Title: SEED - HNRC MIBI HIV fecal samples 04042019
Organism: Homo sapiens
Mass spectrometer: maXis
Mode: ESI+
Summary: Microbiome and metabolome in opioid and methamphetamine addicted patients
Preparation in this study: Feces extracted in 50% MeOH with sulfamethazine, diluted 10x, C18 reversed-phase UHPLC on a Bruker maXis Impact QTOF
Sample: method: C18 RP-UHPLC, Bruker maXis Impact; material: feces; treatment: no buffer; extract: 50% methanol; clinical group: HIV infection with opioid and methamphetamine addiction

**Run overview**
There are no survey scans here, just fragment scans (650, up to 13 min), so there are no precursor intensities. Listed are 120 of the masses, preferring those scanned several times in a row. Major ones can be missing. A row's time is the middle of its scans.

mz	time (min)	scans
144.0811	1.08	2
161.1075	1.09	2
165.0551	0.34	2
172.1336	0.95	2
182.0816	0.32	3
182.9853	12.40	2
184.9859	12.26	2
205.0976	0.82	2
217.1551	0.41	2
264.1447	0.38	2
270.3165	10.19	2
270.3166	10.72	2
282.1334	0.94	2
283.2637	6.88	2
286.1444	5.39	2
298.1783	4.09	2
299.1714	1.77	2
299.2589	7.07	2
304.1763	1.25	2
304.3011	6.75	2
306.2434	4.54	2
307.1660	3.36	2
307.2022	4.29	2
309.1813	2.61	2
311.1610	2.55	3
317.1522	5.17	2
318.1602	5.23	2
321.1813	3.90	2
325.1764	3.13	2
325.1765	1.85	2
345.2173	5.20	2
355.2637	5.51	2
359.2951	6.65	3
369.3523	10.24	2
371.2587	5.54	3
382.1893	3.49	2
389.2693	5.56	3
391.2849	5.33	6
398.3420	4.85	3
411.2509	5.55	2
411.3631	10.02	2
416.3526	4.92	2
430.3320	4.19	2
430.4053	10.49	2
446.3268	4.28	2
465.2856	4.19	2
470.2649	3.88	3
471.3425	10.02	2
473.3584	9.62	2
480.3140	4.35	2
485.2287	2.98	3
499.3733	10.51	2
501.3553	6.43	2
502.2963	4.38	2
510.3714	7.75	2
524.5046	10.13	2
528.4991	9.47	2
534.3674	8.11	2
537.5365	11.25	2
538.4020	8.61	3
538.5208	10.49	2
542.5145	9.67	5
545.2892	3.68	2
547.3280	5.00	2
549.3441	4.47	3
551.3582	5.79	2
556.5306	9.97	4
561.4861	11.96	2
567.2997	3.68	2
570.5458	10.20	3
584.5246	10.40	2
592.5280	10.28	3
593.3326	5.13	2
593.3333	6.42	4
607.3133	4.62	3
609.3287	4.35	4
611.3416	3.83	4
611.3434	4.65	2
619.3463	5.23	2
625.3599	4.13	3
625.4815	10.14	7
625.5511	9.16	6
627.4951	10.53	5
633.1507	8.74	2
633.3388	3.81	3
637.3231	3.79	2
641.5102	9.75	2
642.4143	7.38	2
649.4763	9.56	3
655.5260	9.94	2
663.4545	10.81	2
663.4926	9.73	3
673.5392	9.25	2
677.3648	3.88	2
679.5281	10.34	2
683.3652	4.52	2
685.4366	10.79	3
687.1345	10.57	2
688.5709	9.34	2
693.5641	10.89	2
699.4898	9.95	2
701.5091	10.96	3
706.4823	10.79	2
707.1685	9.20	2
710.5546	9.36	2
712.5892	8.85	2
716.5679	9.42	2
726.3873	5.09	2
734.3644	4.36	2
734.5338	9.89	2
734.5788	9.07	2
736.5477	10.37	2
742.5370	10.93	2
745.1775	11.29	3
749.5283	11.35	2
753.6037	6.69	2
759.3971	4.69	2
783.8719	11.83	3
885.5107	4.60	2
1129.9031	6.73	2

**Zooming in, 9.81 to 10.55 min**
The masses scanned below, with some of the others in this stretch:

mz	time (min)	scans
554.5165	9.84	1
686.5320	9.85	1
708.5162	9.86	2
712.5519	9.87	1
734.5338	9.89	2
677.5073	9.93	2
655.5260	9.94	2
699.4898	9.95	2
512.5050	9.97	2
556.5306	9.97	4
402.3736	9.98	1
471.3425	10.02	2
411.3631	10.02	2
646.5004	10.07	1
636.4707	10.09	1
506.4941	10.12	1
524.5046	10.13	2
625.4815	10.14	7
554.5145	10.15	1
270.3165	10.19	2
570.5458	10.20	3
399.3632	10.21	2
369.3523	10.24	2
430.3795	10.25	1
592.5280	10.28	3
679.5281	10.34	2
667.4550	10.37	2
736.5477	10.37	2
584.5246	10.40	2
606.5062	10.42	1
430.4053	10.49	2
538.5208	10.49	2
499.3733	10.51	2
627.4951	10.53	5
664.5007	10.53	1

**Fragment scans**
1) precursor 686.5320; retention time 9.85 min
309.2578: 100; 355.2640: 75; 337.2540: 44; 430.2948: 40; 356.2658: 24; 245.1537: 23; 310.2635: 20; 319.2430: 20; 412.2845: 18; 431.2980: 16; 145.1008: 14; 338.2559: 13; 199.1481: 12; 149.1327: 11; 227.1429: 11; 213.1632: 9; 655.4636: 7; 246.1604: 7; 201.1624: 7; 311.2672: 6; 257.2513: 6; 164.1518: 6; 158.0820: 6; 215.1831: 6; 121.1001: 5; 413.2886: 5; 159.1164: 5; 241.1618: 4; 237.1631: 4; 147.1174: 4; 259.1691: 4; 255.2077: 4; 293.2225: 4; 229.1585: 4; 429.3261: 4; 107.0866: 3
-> Small ions: 158.0820 C7H12NO3+, 149.1327 C11H17+. Formula: undetermined. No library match.

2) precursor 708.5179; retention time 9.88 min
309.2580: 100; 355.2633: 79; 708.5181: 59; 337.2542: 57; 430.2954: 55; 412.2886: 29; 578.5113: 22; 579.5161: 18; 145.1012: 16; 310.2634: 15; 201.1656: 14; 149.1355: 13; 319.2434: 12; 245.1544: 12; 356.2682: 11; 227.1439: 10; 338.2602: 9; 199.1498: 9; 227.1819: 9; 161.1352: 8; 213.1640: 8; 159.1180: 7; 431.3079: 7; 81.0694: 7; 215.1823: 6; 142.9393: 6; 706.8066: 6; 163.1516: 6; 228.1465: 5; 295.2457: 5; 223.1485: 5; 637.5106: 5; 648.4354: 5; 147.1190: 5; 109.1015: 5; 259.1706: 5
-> C42H71NNaO6+; most likely C42H71NO6 as [M+Na]+. No structure assigned. Estimated probability 0.86. Likely class: Steroids and steroid derivatives. Another ion of the same compound would help confirm this.
Annotated peaks:
708.5181: C42H71NNaO6+ precursor
579.5161: C40H67O2+
430.2954: C26H40NO4+
355.2633: C24H35O2+
337.2542: C24H33O+
319.2434: C24H31+
309.2580: C23H33+
259.1706: C17H23O2+
245.1544: C16H21O2+
227.1439: C16H19O+
223.1485: C17H19+
213.1640: C16H21+
159.1180: C12H15+
145.1012: C11H13+
109.1015: C8H13+
81.0694: C6H9+

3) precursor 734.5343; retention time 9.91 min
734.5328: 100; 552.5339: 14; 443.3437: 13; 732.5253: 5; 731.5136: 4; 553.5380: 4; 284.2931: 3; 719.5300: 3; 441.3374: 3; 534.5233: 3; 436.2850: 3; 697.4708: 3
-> Tentative composition C44H73NNaO6+. A better scan would help confirm this.

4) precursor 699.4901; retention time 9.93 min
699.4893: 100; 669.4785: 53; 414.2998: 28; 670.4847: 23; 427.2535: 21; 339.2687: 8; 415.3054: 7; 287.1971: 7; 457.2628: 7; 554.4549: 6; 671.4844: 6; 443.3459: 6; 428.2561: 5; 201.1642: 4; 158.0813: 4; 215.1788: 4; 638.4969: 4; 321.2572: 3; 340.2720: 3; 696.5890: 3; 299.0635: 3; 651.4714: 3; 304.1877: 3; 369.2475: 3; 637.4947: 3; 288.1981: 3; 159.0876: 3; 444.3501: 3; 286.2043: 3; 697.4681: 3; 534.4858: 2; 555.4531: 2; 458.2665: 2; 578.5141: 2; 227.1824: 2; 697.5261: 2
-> Neutral losses: CH2O to 669.4785. Small ions: 158.0813 C7H12NO3+. Formula: undetermined. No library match.

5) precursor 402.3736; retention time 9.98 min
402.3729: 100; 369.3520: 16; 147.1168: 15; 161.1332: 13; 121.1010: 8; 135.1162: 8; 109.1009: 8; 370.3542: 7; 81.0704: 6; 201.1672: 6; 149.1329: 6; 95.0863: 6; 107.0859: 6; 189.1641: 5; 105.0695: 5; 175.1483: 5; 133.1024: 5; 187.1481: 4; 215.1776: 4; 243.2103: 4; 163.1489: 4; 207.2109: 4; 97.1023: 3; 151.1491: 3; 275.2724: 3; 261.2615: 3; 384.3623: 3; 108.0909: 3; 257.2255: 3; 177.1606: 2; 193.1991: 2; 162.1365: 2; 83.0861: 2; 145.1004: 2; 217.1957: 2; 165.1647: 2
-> C27H48NO+; most likely C27H47NO as [M+H]+. No structure assigned. Estimated probability 0.80.
Ranked candidates for C27H47NO [M+H]+:
28% CC(C)CCCC(C)C1CCC2C3CC=C4CC(NO)CCC4(C)C3CCC12C
6% CNC(C)CCCC(C)C1CCC2C3CC=C4CC(O)CCC4(C)C3CCC12C
5% CC(C)CCCC(C)C1CCC2C3CC=C4CC(ON)CCC4(C)C3CCC12C
4% CC(C)CCCC(C)C1CCC2C3CC(=NO)C4CCCCC4(C)C3CCC12C
57% something else
Annotated peaks:
402.3729: C27H48NO+ precursor
384.3623: C27H46N+
243.2103: C18H27+
217.1957: C16H25+
207.2109: C15H27+
189.1641: C14H21+
187.1481: C14H19+
175.1483: C13H19+
165.1647: C12H21+
163.1489: C12H19+
161.1332: C12H17+
151.1491: C11H19+
149.1329: C11H17+
147.1168: C11H15+
135.1162: C10H15+
133.1024: C10H13+
121.1010: C9H13+
109.1009: C8H13+
107.0859: C8H11+
105.0695: C8H9+
97.1023: C7H13+
95.0863: C7H11+
83.0861: C6H11+
81.0704: C6H9+

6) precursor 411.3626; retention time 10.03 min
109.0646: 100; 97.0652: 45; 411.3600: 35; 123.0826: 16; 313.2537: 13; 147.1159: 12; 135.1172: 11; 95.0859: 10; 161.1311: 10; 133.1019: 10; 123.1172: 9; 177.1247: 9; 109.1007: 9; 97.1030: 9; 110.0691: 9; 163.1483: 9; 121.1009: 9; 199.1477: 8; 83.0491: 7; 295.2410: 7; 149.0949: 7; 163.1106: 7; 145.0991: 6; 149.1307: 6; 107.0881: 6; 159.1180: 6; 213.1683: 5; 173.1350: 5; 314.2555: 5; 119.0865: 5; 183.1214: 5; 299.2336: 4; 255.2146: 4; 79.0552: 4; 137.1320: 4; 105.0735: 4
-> C29H47O+; most likely C29H46O as [M+H]+. No structure assigned. Estimated probability 0.96.
Ranked candidates for C29H46O [M+H]+:
21% Stigmasta-4,22-dien-3-one, CCC(C=CC(C)C1CCC2C3CCC4=CC(=O)CCC4(C)C3CCC12C)C(C)C
3% C=C(CCC(C)C1CCC2C3CCC4=CC(=O)CCC4(C)C3CCC12C)C(C)CC
76% something else
Annotated peaks:
411.3600: C29H47O+ precursor
313.2537: C22H33O+
199.1477: C15H19+
163.1483: C12H19+
159.1180: C12H15+
137.1320: C10H17+
135.1172: C10H15+
133.1019: C10H13+
123.1172: C9H15+
121.1009: C9H13+
119.0865: C9H11+
109.1007: C8H13+
109.0646: C7H9O+
97.0652: C6H9O+
95.0859: C7H11+
83.0491: C5H7O+
79.0552: C6H7+

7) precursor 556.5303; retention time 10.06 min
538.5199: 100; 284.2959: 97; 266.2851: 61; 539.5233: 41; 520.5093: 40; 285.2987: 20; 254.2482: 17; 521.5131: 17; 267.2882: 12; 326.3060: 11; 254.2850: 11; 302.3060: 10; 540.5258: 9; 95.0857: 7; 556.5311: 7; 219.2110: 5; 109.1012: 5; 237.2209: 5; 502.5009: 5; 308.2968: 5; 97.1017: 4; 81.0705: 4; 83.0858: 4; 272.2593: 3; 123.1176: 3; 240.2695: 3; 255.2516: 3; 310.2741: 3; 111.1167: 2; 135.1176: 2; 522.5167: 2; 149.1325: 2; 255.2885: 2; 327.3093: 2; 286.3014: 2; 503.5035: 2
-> Probably Cer 34:0;O3, C34H69NO4, as [M+H]+. Estimated probability 0.87.
Annotated peaks:
556.5311: C34H70NO4+ precursor
538.5199: C34H68NO3+
520.5093: C34H66NO2+
502.5009: C34H64NO+
326.3060: C20H40NO2+
302.3060: C18H40NO2+
284.2959: C18H38NO+
266.2851: C18H36N+
254.2850: C17H36N+
254.2482: C16H32NO+
237.2209: C16H29O+
219.2110: C16H27+
109.1012: C8H13+
97.1017: C7H13+
95.0857: C7H11+
81.0705: C6H9+

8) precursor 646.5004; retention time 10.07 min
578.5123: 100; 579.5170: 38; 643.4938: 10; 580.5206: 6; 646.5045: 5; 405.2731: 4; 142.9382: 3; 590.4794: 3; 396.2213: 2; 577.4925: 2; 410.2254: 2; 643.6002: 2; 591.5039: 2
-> Reads as inorganic or metal-containing ion. Estimated probability 0.80.

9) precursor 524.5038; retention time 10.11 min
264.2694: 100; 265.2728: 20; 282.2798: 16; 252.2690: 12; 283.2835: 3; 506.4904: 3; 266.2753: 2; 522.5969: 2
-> ceramide; Cer 18:1;O2/15:0; C33H65NO3; [M+H]+.
Annotated peaks:
282.2798: C18H36NO+
264.2694: C18H34N+
252.2690: C17H34N+

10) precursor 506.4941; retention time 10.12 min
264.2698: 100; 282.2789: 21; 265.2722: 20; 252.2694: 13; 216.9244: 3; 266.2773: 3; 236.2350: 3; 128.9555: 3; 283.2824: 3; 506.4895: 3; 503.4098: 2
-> Appears at about the same time as scan 9, and together they fit one molecule, C33H65NO3, as [M+H]+ there and [M+H-H2O]+ here. Fragments are those of a ceramide. Mass fits Cer 18:1;O2/15:0, C33H65NO3, as [M+H-H2O]+. Double-bond positions are not determined.
Annotated peaks:
506.4895: C33H64NO2+ precursor
282.2789: C18H36NO+
264.2698: C18H34N+
252.2694: C17H34N+

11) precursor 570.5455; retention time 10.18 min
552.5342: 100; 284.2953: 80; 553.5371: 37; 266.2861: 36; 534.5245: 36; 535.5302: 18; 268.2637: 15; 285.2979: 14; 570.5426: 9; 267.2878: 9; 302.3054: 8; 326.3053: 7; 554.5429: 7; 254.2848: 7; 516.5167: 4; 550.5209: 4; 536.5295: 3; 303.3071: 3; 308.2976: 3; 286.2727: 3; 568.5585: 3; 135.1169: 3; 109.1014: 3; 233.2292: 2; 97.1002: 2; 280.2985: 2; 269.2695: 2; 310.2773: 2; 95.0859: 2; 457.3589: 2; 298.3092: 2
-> A weak lead: Cer 35:0;O3, C35H71NO4, [M+H]+. Estimated probability 0.52.
Annotated peaks:
570.5426: C35H72NO4+ precursor
552.5342: C35H70NO3+
534.5245: C35H68NO2+
326.3053: C20H40NO2+
302.3054: C18H40NO2+
284.2953: C18H38NO+
268.2637: C17H34NO+
254.2848: C17H36N+

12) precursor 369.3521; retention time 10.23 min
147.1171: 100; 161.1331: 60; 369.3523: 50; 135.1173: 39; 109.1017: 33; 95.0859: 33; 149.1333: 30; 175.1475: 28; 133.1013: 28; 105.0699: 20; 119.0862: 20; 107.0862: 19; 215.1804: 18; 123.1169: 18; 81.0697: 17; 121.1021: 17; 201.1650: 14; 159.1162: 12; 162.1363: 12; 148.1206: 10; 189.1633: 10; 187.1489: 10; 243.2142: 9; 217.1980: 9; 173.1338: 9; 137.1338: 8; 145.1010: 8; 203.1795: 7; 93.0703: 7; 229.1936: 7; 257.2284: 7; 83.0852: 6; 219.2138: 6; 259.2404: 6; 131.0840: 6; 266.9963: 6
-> Ion formula C27H45+; adduct and structure open. May be an in-source fragment. Estimated probability 1.00.
Annotated peaks:
369.3523: C27H45+ precursor
215.1804: C16H23+
203.1795: C15H23+
201.1650: C15H21+
189.1633: C14H21+
187.1489: C14H19+
175.1475: C13H19+
173.1338: C13H17+
161.1331: C12H17+
159.1162: C12H15+
149.1333: C11H17+
147.1171: C11H15+
145.1010: C11H13+
135.1173: C10H15+
133.1013: C10H13+
123.1169: C9H15+
121.1021: C9H13+
119.0862: C9H11+
109.1017: C8H13+
107.0862: C8H11+
105.0699: C8H9+
95.0859: C7H11+
93.0703: C7H9+
83.0852: C6H11+
81.0697: C6H9+

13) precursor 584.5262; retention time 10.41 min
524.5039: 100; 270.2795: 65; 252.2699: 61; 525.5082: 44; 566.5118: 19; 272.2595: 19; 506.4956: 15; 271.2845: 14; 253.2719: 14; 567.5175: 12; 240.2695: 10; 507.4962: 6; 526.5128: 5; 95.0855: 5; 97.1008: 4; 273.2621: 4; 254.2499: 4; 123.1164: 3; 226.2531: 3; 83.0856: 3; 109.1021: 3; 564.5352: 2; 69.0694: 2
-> C35H70NO5+; most likely C35H69NO5 as [M+H]+. No structure assigned. Estimated probability 0.99.
Annotated peaks:
524.5039: C33H66NO3+
506.4956: C33H64NO2+
272.2595: C16H34NO2+
270.2795: C17H36NO+
252.2699: C17H34N+
240.2695: C16H34N+
95.0855: C7H11+

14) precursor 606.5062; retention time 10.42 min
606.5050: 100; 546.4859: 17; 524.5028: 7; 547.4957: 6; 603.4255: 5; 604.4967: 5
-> Comes out with scan 13, and the two masses fit one molecule, C35H69NO5, as [M+H]+ there and [M+Na]+ here. That would make the ion C35H69NNaO5+.
Annotated peaks:
606.5050: C35H69NNaO5+ precursor
546.4859: C33H65NNaO3+
524.5028: C33H66NO3+

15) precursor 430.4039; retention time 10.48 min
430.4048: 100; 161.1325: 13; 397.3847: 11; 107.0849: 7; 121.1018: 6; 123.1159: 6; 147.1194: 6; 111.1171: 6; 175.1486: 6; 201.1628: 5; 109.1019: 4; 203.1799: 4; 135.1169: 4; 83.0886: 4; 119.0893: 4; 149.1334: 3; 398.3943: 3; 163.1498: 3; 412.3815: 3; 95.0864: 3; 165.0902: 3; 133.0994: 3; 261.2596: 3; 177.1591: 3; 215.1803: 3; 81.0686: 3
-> Tentative composition C29H52NO+. Estimated probability 0.88.
Annotated peaks:
430.4048: C29H52NO+ precursor
215.1803: C16H23+
203.1799: C15H23+
175.1486: C13H19+
161.1325: C12H17+
149.1334: C11H17+
135.1169: C10H15+
121.1018: C9H13+
111.1171: C8H15+
109.1019: C8H13+
107.0849: C8H11+
95.0864: C7H11+

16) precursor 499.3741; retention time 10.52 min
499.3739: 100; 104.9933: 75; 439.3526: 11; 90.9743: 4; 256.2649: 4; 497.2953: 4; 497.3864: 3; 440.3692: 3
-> Neutral losses: C2H4O2 to 439.3526. Candidate ion formulas, none certain: C27H51N2O6+, score 0.24. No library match.

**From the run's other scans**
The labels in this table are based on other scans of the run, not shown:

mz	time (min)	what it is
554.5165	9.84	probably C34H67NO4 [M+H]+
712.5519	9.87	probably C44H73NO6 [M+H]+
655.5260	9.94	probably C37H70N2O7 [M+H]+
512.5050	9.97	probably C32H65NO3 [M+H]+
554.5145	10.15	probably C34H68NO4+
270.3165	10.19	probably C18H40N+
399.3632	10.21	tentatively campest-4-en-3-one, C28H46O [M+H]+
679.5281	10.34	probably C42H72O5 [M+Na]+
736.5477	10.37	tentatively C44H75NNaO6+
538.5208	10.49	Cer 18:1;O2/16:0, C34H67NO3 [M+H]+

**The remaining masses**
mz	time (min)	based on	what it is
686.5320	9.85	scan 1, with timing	probably [M+H]+ of the molecule that gives 708.5162 (C42H71NO6)
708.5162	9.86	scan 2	probably C42H71NO6 [M+Na]+
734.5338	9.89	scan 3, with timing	probably [M+Na]+ of the molecule that gives 712.5519 (C44H73NO6)
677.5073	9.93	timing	probably [M+Na]+ of the molecule that gives 655.5260 (C37H70N2O7)
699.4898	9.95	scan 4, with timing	probably [M+2Na-H]+ of the molecule that gives 655.5260 (C37H70N2O7)
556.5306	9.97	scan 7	likely Cer 34:0;O3, C34H69NO4 [M+H]+
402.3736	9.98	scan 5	probably C27H47NO [M+H]+
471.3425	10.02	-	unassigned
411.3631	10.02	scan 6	probably C29H46O [M+H]+
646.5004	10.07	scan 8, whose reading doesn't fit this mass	unassigned
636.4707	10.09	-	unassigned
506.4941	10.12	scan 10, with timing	probably [M+H-H2O]+ of the molecule that gives 524.5046 (Cer 18:1;O2/15:0)
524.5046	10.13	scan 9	Cer 18:1;O2/15:0, C33H65NO3 [M+H]+
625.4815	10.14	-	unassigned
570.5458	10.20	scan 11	tentatively Cer 35:0;O3, C35H71NO4 [M+H]+
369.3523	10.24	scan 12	C27H45+
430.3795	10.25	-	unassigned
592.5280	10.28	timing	probably [M+Na]+ of the molecule that gives 570.5458 (tentatively Cer 35:0;O3)
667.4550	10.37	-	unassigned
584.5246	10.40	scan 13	probably C35H69NO5 [M+H]+
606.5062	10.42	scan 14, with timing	probably [M+Na]+ of the molecule that gives 584.5246 (C35H69NO5)
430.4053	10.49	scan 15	tentatively C29H52NO+
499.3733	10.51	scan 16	unassigned
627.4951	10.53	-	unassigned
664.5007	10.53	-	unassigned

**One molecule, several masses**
- At 9.86 min, 2 masses probably come from one molecule, C42H71NO6: 708.5162 [M+Na]+ and 686.5320 [M+H]+.
- At 9.87 min, 2 masses probably come from one molecule, C44H73NO6: 712.5519 [M+H]+ and 734.5338 [M+Na]+.
- At 9.94 min, 3 masses probably come from one molecule, C37H70N2O7: 655.5260 [M+H]+, 677.5073 [M+Na]+ and 699.4898 [M+2Na-H]+.
- At 10.13 min, 2 masses probably come from one molecule, Cer 18:1;O2/15:0 (C33H65NO3): 524.5046 [M+H]+ and 506.4941 [M+H-H2O]+.
- At 10.20 min, 2 masses probably come from one molecule, tentatively Cer 35:0;O3 (C35H71NO4): 570.5458 [M+H]+ and 592.5280 [M+Na]+.
- At 10.40 min, 2 masses probably come from one molecule, C35H69NO5: 584.5246 [M+H]+ and 606.5062 [M+Na]+.